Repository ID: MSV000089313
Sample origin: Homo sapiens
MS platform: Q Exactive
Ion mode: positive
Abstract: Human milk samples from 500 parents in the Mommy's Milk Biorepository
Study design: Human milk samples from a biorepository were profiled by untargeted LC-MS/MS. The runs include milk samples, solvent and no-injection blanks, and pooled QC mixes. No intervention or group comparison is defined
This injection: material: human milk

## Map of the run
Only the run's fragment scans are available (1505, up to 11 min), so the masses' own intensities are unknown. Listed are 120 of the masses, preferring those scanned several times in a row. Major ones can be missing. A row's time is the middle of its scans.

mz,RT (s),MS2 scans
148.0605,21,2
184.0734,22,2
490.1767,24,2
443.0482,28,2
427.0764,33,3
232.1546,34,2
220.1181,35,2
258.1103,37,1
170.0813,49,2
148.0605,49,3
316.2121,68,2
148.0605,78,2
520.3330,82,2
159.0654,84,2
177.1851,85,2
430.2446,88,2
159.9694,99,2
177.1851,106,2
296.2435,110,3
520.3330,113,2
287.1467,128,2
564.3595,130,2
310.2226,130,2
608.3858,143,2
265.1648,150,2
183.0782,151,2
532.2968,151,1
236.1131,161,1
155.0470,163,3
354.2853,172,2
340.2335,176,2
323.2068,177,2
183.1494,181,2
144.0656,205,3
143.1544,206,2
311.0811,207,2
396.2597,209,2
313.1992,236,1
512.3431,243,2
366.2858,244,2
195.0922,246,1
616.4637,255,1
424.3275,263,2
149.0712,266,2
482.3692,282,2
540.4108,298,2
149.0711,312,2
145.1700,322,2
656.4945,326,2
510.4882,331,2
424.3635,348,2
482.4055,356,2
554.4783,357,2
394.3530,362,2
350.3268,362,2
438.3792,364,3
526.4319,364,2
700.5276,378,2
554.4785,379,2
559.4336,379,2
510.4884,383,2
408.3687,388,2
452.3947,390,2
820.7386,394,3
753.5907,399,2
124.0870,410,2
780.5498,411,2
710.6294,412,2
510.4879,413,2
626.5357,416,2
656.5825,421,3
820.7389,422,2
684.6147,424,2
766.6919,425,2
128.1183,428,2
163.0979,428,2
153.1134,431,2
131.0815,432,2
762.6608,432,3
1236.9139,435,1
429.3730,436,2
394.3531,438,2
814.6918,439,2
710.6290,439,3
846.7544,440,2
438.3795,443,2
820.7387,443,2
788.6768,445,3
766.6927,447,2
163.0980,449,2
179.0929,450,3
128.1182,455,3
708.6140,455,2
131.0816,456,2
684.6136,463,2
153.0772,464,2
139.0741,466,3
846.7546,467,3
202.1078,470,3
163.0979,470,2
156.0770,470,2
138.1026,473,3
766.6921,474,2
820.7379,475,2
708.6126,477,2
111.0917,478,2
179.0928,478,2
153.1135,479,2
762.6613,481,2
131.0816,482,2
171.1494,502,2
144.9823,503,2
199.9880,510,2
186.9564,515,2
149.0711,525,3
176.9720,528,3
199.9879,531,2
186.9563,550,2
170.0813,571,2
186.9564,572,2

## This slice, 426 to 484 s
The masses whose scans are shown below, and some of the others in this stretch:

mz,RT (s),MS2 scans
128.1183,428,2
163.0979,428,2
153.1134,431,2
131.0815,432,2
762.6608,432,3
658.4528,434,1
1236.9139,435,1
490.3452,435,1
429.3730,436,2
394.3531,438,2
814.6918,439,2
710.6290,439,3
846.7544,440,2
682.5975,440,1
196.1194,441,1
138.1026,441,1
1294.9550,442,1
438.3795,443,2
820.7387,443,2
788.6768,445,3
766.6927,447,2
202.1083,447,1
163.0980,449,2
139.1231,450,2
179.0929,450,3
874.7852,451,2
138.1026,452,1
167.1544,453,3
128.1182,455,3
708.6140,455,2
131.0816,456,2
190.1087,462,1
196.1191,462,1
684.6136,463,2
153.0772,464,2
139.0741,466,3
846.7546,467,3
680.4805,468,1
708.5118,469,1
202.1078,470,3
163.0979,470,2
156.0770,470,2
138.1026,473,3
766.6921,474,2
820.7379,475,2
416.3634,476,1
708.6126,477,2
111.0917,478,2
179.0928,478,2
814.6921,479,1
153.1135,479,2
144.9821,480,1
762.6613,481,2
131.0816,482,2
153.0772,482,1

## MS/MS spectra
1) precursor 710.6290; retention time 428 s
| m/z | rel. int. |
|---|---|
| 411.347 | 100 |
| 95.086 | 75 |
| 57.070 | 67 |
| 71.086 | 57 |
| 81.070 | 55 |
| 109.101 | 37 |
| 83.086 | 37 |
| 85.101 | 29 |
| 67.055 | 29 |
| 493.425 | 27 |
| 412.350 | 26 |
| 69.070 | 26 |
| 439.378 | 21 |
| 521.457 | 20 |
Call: Level 3: TG 40:1 | C43H80O6 | [M+NH4]+. Sum composition; the individual chains are not resolved.
Annotated peaks:
  521.457: C33H61O4+
  493.425: C31H57O4+
  439.378: C27H51O4+
  411.347: C25H47O4+
  109.101: C8H13+
  95.086: C7H11+
  85.101: C6H13+
  83.086: C6H11+
  81.070: C6H9+
  71.086: C5H11+
  69.070: C5H9+
  67.055: C5H7+
  57.070: C4H9+

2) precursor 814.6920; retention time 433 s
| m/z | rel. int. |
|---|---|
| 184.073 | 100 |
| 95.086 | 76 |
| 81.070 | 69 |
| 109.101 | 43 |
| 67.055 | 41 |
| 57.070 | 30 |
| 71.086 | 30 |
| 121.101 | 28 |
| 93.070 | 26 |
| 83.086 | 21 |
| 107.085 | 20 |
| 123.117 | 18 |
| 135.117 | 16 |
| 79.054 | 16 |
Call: Small ions: 135.117 C10H15+, 123.117 C9H15+, 121.101 C9H13+, 109.101 C8H13+, 107.085 C8H11+, 95.086 C7H11+, 93.070 C7H9+, 83.086 C6H11+, 81.070 C6H9+, 79.054 C6H7+, 71.086 C5H11+, 67.055 C5H7+, 57.070 C4H9+.

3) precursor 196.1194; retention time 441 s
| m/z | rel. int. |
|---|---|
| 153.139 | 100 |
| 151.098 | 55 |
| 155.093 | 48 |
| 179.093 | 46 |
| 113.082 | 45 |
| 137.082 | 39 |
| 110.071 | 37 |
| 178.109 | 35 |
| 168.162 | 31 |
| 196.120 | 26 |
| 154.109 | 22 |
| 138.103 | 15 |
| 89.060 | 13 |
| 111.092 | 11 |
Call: The ion is C8H14N5O+.
Annotated peaks:
  196.120: C8H14N5O+ precursor
  179.093: C8H11N4O+ (loss of NH3)
  178.109: C8H12N5+ (loss of H2O)
  155.093: C6H11N4O+ (loss of C2H3N)
  154.109: C6H12N5+ (loss of C2H2O)
  151.098: C7H11N4+ (loss of CH3NO)
  138.103: C7H12N3+ (loss of CH2N2O)
  137.082: C6H9N4+ (loss of C2H5NO)
  113.082: C4H9N4+ (loss of C4H5NO)
  111.092: C6H11N2+ (loss of C2H3N3O)
  110.071: C5H8N3+ (loss of C3H6N2O)

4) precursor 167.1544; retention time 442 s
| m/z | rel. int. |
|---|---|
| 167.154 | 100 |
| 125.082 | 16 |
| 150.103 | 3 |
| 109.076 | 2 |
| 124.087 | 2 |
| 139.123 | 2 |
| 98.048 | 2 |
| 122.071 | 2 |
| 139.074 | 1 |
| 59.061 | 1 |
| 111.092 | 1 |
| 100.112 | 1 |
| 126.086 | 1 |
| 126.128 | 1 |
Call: Ion formula probably C10H19N2+. This scan alone may not settle the call.

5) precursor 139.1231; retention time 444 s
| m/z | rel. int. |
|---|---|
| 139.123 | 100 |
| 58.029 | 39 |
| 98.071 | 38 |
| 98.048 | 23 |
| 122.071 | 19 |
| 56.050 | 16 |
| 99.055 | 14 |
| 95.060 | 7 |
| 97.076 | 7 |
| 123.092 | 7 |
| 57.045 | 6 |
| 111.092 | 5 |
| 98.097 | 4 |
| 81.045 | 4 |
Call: Ion formula probably C8H15N2+. This spectrum alone may not be enough to confirm it. Much of the strong signal is not assigned to this ion.

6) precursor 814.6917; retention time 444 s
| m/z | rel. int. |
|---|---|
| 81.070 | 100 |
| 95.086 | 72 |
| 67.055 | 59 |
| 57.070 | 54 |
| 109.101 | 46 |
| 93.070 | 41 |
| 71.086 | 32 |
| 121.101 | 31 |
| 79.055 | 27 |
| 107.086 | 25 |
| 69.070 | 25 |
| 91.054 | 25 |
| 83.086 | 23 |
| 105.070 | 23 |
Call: C51H92NO6+; most likely C51H88O6 as [M+NH4]+. No structure assigned. Likely class: Glycerolipids.
Annotated peaks:
  121.101: C9H13+
  109.101: C8H13+
  107.086: C8H11+
  105.070: C8H9+
  95.086: C7H11+
  93.070: C7H9+
  91.054: C7H7+
  83.086: C6H11+
  81.070: C6H9+
  79.055: C6H7+
  71.086: C5H11+
  69.070: C5H9+
  67.055: C5H7+
  57.070: C4H9+

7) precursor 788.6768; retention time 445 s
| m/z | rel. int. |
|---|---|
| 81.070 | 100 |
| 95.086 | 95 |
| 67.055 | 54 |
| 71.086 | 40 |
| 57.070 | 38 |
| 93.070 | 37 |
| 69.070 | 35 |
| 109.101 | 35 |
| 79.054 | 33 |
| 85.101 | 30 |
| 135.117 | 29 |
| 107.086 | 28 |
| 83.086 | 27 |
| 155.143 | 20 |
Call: C49H90NO6+; most likely C49H86O6 as [M+NH4]+. No structure assigned. Likely class: Glycerolipids.
Annotated peaks:
  155.143: C10H19O+
  135.117: C10H15+
  109.101: C8H13+
  107.086: C8H11+
  95.086: C7H11+
  93.070: C7H9+
  85.101: C6H13+
  83.086: C6H11+
  81.070: C6H9+
  79.054: C6H7+
  71.086: C5H11+
  69.070: C5H9+
  67.055: C5H7+
  57.070: C4H9+

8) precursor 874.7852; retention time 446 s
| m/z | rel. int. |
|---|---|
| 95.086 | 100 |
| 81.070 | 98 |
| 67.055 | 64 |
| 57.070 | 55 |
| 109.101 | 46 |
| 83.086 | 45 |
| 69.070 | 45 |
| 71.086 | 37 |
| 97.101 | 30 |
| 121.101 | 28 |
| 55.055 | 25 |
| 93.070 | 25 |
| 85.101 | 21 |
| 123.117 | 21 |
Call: Ion formula probably C55H104NO6+.
Annotated peaks:
  123.117: C9H15+
  121.101: C9H13+
  109.101: C8H13+
  97.101: C7H13+
  95.086: C7H11+
  93.070: C7H9+
  85.101: C6H13+
  83.086: C6H11+
  81.070: C6H9+
  71.086: C5H11+
  69.070: C5H9+
  67.055: C5H7+
  57.070: C4H9+
  55.055: C4H7+

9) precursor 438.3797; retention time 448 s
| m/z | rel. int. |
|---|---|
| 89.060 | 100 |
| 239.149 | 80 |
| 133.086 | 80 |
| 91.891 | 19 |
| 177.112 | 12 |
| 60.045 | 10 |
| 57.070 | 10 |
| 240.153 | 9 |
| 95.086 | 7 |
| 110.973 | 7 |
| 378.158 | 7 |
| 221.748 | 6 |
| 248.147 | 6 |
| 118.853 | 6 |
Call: C23H52NO6+; most likely C23H48O6 as [M+NH4]+. No structure assigned. Likely class: Organooxygen compounds.
Candidates for C23H48O6 [M+NH4]+, with the chance of each:
  2-[2-[2-[2-(2-tridecoxyethoxy)ethoxy]ethoxy]ethoxy]ethanol, CCCCCCCCCCCCCOCCOCCOCCOCCOCCO 13%
  CCCCCCCCCCCC(C)OCCOCCOCCOCCOCCO (in silico) 8%
  CCCCCCCC(CCCCC)OCCOCCOCCOCCOCCO 3%
  something else 76%
Annotated peaks:
  239.149: C10H23O6+
  95.086: C7H11+
  57.070: C4H9+

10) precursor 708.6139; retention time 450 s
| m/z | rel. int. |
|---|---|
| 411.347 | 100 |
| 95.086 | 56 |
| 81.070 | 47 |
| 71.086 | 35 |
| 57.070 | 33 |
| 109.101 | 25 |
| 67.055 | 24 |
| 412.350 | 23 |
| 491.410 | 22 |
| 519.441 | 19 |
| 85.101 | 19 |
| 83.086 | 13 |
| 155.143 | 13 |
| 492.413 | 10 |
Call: Level 3: TG 40:2 | C43H78O6 | [M+NH4]+. Sum composition; the individual chains are not resolved.
Annotated peaks:
  519.441: C33H59O4+
  491.410: C31H55O4+
  411.347: C25H47O4+
  155.143: C10H19O+
  109.101: C8H13+
  95.086: C7H11+
  85.101: C6H13+
  83.086: C6H11+
  81.070: C6H9+
  71.086: C5H11+
  67.055: C5H7+
  57.070: C4H9+

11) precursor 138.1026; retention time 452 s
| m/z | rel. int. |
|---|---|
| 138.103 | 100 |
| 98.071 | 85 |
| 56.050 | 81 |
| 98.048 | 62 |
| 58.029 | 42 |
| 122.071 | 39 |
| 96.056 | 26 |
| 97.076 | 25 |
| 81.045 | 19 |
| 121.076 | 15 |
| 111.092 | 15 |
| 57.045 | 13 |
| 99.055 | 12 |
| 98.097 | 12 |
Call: C7H12N3+; most likely C7H11N3 as [M+H]+. No structure assigned.
Annotated peaks:
  138.103: C7H12N3+ precursor
  122.071: C6H8N3+ (loss of CH4)
  121.076: C7H9N2+ (loss of NH3)
  111.092: C6H11N2+ (loss of HCN)
  98.097: C6H12N+ (loss of CN2)
  98.071: C4H8N3+ (loss of C3H4)
  97.076: C5H9N2+ (loss of C2H3N)
  96.056: C4H6N3+ (loss of C3H6)
  81.045: C4H5N2+ (loss of C3H7N)
  57.045: C2H5N2+ (loss of C5H7N)
  56.050: C3H6N+ (loss of C4H6N2)

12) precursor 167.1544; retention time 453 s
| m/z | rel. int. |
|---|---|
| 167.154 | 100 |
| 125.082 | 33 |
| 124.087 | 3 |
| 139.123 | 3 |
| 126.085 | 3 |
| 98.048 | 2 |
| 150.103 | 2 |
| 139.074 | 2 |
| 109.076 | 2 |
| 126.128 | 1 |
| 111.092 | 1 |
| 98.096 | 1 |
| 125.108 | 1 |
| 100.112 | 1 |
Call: Ion formula probably C10H19N2+. This ion alone may not settle the call.

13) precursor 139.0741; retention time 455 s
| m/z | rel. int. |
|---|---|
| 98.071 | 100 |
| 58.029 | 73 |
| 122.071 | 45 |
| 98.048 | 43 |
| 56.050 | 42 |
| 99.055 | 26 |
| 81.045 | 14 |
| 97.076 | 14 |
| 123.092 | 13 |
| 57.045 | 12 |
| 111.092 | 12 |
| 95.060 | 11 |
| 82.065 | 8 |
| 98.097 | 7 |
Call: Small ions: 122.071 C6H8N3+, 99.055 C4H7N2O+, 98.071 C4H8N3+, 97.076 C5H9N2+, 95.060 C5H7N2+, 82.065 C5H8N+, 81.045 C4H5N2+.

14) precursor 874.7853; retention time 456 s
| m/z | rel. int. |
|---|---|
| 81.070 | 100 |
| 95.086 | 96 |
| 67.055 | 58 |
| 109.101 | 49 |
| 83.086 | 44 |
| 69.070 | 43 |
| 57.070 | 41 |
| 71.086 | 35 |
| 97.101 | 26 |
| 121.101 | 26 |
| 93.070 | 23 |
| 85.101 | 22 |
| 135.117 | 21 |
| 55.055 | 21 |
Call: Ion formula probably C55H104NO6+.
Annotated peaks:
  135.117: C10H15+
  121.101: C9H13+
  109.101: C8H13+
  97.101: C7H13+
  95.086: C7H11+
  93.070: C7H9+
  85.101: C6H13+
  83.086: C6H11+
  81.070: C6H9+
  71.086: C5H11+
  69.070: C5H9+
  67.055: C5H7+
  57.070: C4H9+
  55.055: C4H7+

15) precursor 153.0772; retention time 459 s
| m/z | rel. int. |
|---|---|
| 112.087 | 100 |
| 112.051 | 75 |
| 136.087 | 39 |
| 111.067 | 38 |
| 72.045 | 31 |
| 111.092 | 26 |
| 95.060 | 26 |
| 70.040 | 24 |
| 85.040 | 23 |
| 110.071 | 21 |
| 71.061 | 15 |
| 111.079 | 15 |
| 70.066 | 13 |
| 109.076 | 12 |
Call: Ion formula probably C6H9N4O+.
Annotated peaks:
  112.051: C4H6N3O+ (loss of C2H3N)
  111.067: C4H7N4+ (loss of C2H2O)
  110.071: C5H8N3+ (loss of HNCO)
  95.060: C5H7N2+ (loss of CH2N2O)
  85.040: C3H5N2O+ (loss of C3H4N2)
  72.045: C3H6NO+ (loss of C3H3N3)
  71.061: C3H7N2+ (loss of C3H2N2O)
  70.066: C4H8N+ (loss of C2HN3O)

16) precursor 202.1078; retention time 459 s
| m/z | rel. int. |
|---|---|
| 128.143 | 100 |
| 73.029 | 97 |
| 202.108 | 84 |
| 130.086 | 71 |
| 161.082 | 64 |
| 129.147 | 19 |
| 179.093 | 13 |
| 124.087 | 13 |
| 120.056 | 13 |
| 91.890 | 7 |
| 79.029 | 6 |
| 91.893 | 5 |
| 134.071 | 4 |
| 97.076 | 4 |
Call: The ion is C9H16NO4+. This scan alone may not settle the call.

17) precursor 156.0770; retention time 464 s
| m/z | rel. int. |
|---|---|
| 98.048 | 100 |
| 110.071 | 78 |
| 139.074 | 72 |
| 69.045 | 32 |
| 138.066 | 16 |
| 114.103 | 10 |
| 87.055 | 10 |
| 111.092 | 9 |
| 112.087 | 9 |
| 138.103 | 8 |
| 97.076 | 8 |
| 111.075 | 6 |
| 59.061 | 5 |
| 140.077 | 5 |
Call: [M+H]+ of C6H9N3O2, probably histidine, NC(Cc1c[nH]cn1)C(=O)O.
Candidates for C6H9N3O2 [M+H]+, with the chance of each:
  histidine, NC(Cc1c[nH]cn1)C(=O)O 76%
  something else 24%
Annotated peaks:
  139.074: C6H9N3O+•
  138.066: C6H8N3O+ (loss of H2O)
  112.087: C5H10N3+ (loss of CO2)
  110.071: C5H8N3+ histidine immonium
  97.076: C5H9N2+ (loss of CHNO2)
  87.055: C3H7N2O+ (loss of C3H3NO)
  69.045: C3H5N2+ (loss of C3H5NO2)
  59.061: C2H7N2+ (loss of C4H3NO2)

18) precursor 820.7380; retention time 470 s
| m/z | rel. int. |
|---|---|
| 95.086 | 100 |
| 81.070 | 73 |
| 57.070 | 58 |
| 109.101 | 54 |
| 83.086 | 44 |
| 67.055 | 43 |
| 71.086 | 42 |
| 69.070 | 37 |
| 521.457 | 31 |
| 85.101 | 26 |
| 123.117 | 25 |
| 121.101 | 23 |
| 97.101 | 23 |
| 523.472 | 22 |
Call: C51H98NO6+; most likely C51H94O6 as [M+NH4]+. No structure assigned.
Annotated peaks:
  523.472: C33H63O4+
  521.457: C33H61O4+
  123.117: C9H15+
  121.101: C9H13+
  109.101: C8H13+
  97.101: C7H13+
  95.086: C7H11+
  85.101: C6H13+
  83.086: C6H11+
  81.070: C6H9+
  71.086: C5H11+
  69.070: C5H9+
  67.055: C5H7+
  57.070: C4H9+

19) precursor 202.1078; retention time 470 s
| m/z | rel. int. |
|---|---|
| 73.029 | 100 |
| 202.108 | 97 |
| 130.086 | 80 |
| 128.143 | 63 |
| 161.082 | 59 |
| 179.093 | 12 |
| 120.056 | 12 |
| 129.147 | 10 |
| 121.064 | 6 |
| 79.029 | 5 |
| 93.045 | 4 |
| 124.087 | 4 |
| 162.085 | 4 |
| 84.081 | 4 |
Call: The ion is C9H16NO4+. This scan alone may not settle the call.
Annotated peaks:
  202.108: C9H16NO4+ precursor
  130.086: C6H12NO2+ (loss of C3H4O2)
  84.081: C5H10N+
  73.029: C3H5O2+

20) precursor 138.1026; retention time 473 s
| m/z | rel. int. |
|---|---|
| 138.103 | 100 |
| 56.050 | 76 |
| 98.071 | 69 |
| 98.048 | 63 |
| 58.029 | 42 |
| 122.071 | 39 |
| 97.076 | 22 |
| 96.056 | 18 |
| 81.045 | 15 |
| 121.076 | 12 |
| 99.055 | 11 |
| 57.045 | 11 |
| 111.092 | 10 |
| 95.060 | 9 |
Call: C7H12N3+; most likely C7H11N3 as [M+H]+. No structure assigned.
Annotated peaks:
  138.103: C7H12N3+ precursor
  122.071: C6H8N3+ (loss of CH4)
  121.076: C7H9N2+ (loss of NH3)
  111.092: C6H11N2+ (loss of HCN)
  98.071: C4H8N3+ (loss of C3H4)
  97.076: C5H9N2+ (loss of C2H3N)
  96.056: C4H6N3+ (loss of C3H6)
  95.060: C5H7N2+ (loss of C2H5N)
  81.045: C4H5N2+ (loss of C3H7N)
  57.045: C2H5N2+ (loss of C5H7N)
  56.050: C3H6N+ (loss of C4H6N2)

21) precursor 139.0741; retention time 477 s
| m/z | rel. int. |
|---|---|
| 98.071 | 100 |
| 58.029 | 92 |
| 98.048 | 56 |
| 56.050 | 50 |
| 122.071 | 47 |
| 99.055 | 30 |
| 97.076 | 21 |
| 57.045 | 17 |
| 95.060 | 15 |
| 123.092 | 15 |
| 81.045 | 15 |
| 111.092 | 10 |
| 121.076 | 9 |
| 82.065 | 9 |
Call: Small ions: 122.071 C6H8N3+, 99.055 C4H7N2O+, 98.071 C4H8N3+, 97.076 C5H9N2+, 95.060 C5H7N2+, 82.065 C5H8N+, 81.045 C4H5N2+.

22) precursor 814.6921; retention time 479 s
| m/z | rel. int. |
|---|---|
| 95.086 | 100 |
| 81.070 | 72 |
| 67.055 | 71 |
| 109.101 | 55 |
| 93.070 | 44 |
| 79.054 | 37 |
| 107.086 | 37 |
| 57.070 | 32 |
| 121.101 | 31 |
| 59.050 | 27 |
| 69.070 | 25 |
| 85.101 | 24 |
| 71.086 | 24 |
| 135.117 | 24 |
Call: C51H92NO6+; most likely C51H88O6 as [M+NH4]+. No structure assigned. Likely class: Glycerolipids.
Annotated peaks:
  135.117: C10H15+
  121.101: C9H13+
  109.101: C8H13+
  107.086: C8H11+
  95.086: C7H11+
  93.070: C7H9+
  85.101: C6H13+
  81.070: C6H9+
  79.054: C6H7+
  71.086: C5H11+
  69.070: C5H9+
  67.055: C5H7+
  59.050: C3H7O+
  57.070: C4H9+

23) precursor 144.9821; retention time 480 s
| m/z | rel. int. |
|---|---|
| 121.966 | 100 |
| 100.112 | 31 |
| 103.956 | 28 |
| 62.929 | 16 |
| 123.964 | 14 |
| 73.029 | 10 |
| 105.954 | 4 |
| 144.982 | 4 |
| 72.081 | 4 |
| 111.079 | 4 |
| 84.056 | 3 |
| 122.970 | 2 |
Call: Likely inorganic or metal-containing ion.

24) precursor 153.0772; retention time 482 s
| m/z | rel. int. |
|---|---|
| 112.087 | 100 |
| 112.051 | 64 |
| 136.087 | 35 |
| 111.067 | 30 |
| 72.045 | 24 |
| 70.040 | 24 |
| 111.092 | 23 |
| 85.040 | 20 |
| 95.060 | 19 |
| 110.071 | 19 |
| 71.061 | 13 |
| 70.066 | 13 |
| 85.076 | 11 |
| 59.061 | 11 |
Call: Ion formula probably C6H9N4O+.
Annotated peaks:
  112.051: C4H6N3O+ (loss of C2H3N)
  111.067: C4H7N4+ (loss of C2H2O)
  110.071: C5H8N3+ (loss of HNCO)
  95.060: C5H7N2+ (loss of CH2N2O)
  85.076: C4H9N2+ (loss of C2N2O)
  85.040: C3H5N2O+ (loss of C3H4N2)
  72.045: C3H6NO+ (loss of C3H3N3)
  71.061: C3H7N2+ (loss of C3H2N2O)
  70.066: C4H8N+ (loss of C2HN3O)
  59.061: C2H7N2+ (loss of C4H2N2O)

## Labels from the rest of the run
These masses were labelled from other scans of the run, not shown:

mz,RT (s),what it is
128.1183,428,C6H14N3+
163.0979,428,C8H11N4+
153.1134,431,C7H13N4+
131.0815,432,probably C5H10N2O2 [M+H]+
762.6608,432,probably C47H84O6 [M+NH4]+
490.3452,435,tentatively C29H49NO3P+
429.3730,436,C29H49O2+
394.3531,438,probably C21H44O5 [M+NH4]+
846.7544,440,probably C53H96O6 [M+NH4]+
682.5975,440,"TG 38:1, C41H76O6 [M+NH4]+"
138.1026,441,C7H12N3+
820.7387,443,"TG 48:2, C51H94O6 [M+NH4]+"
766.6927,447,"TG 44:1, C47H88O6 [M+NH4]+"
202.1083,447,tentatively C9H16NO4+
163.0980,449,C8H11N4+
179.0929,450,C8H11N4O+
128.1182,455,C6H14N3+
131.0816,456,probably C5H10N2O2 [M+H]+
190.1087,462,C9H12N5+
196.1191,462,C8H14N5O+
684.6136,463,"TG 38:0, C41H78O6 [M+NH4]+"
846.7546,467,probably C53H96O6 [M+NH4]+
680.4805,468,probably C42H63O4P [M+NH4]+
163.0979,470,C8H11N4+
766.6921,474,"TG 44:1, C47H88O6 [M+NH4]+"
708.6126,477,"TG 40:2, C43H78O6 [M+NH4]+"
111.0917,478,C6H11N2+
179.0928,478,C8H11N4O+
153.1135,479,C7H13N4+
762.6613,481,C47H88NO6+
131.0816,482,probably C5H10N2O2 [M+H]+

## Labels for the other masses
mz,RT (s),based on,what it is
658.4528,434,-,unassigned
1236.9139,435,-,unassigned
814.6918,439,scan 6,probably C51H88O6 [M+NH4]+
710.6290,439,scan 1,"TG 40:1, C43H80O6 [M+NH4]+"
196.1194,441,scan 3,C8H14N5O+
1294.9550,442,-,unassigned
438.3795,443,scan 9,probably C23H48O6 [M+NH4]+
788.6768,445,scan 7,probably C49H86O6 [M+NH4]+
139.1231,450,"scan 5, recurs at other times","tentatively C8H15N2+ (the spectrum may be mixed) (perhaps background, or a peak's tail)"
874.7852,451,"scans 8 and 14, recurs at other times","tentatively C55H104NO6+ (perhaps background, or a peak's tail)"
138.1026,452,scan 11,probably C7H11N3 [M+H]+
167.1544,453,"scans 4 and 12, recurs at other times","tentatively C10H19N2+ (perhaps background, or a peak's tail)"
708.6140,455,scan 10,"TG 40:2, C43H78O6 [M+NH4]+"
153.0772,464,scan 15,tentatively C6H9N4O+
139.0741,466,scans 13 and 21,unassigned
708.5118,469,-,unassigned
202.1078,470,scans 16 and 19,probably C9H16NO4+
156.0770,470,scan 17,"likely histidine, C6H9N3O2 [M+H]+"
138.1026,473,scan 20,probably C7H11N3 [M+H]+
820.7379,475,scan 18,probably C51H94O6 [M+NH4]+
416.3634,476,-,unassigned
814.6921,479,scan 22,probably C51H88O6 [M+NH4]+
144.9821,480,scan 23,probably an inorganic or metal-containing ion
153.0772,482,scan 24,tentatively C6H9N4O+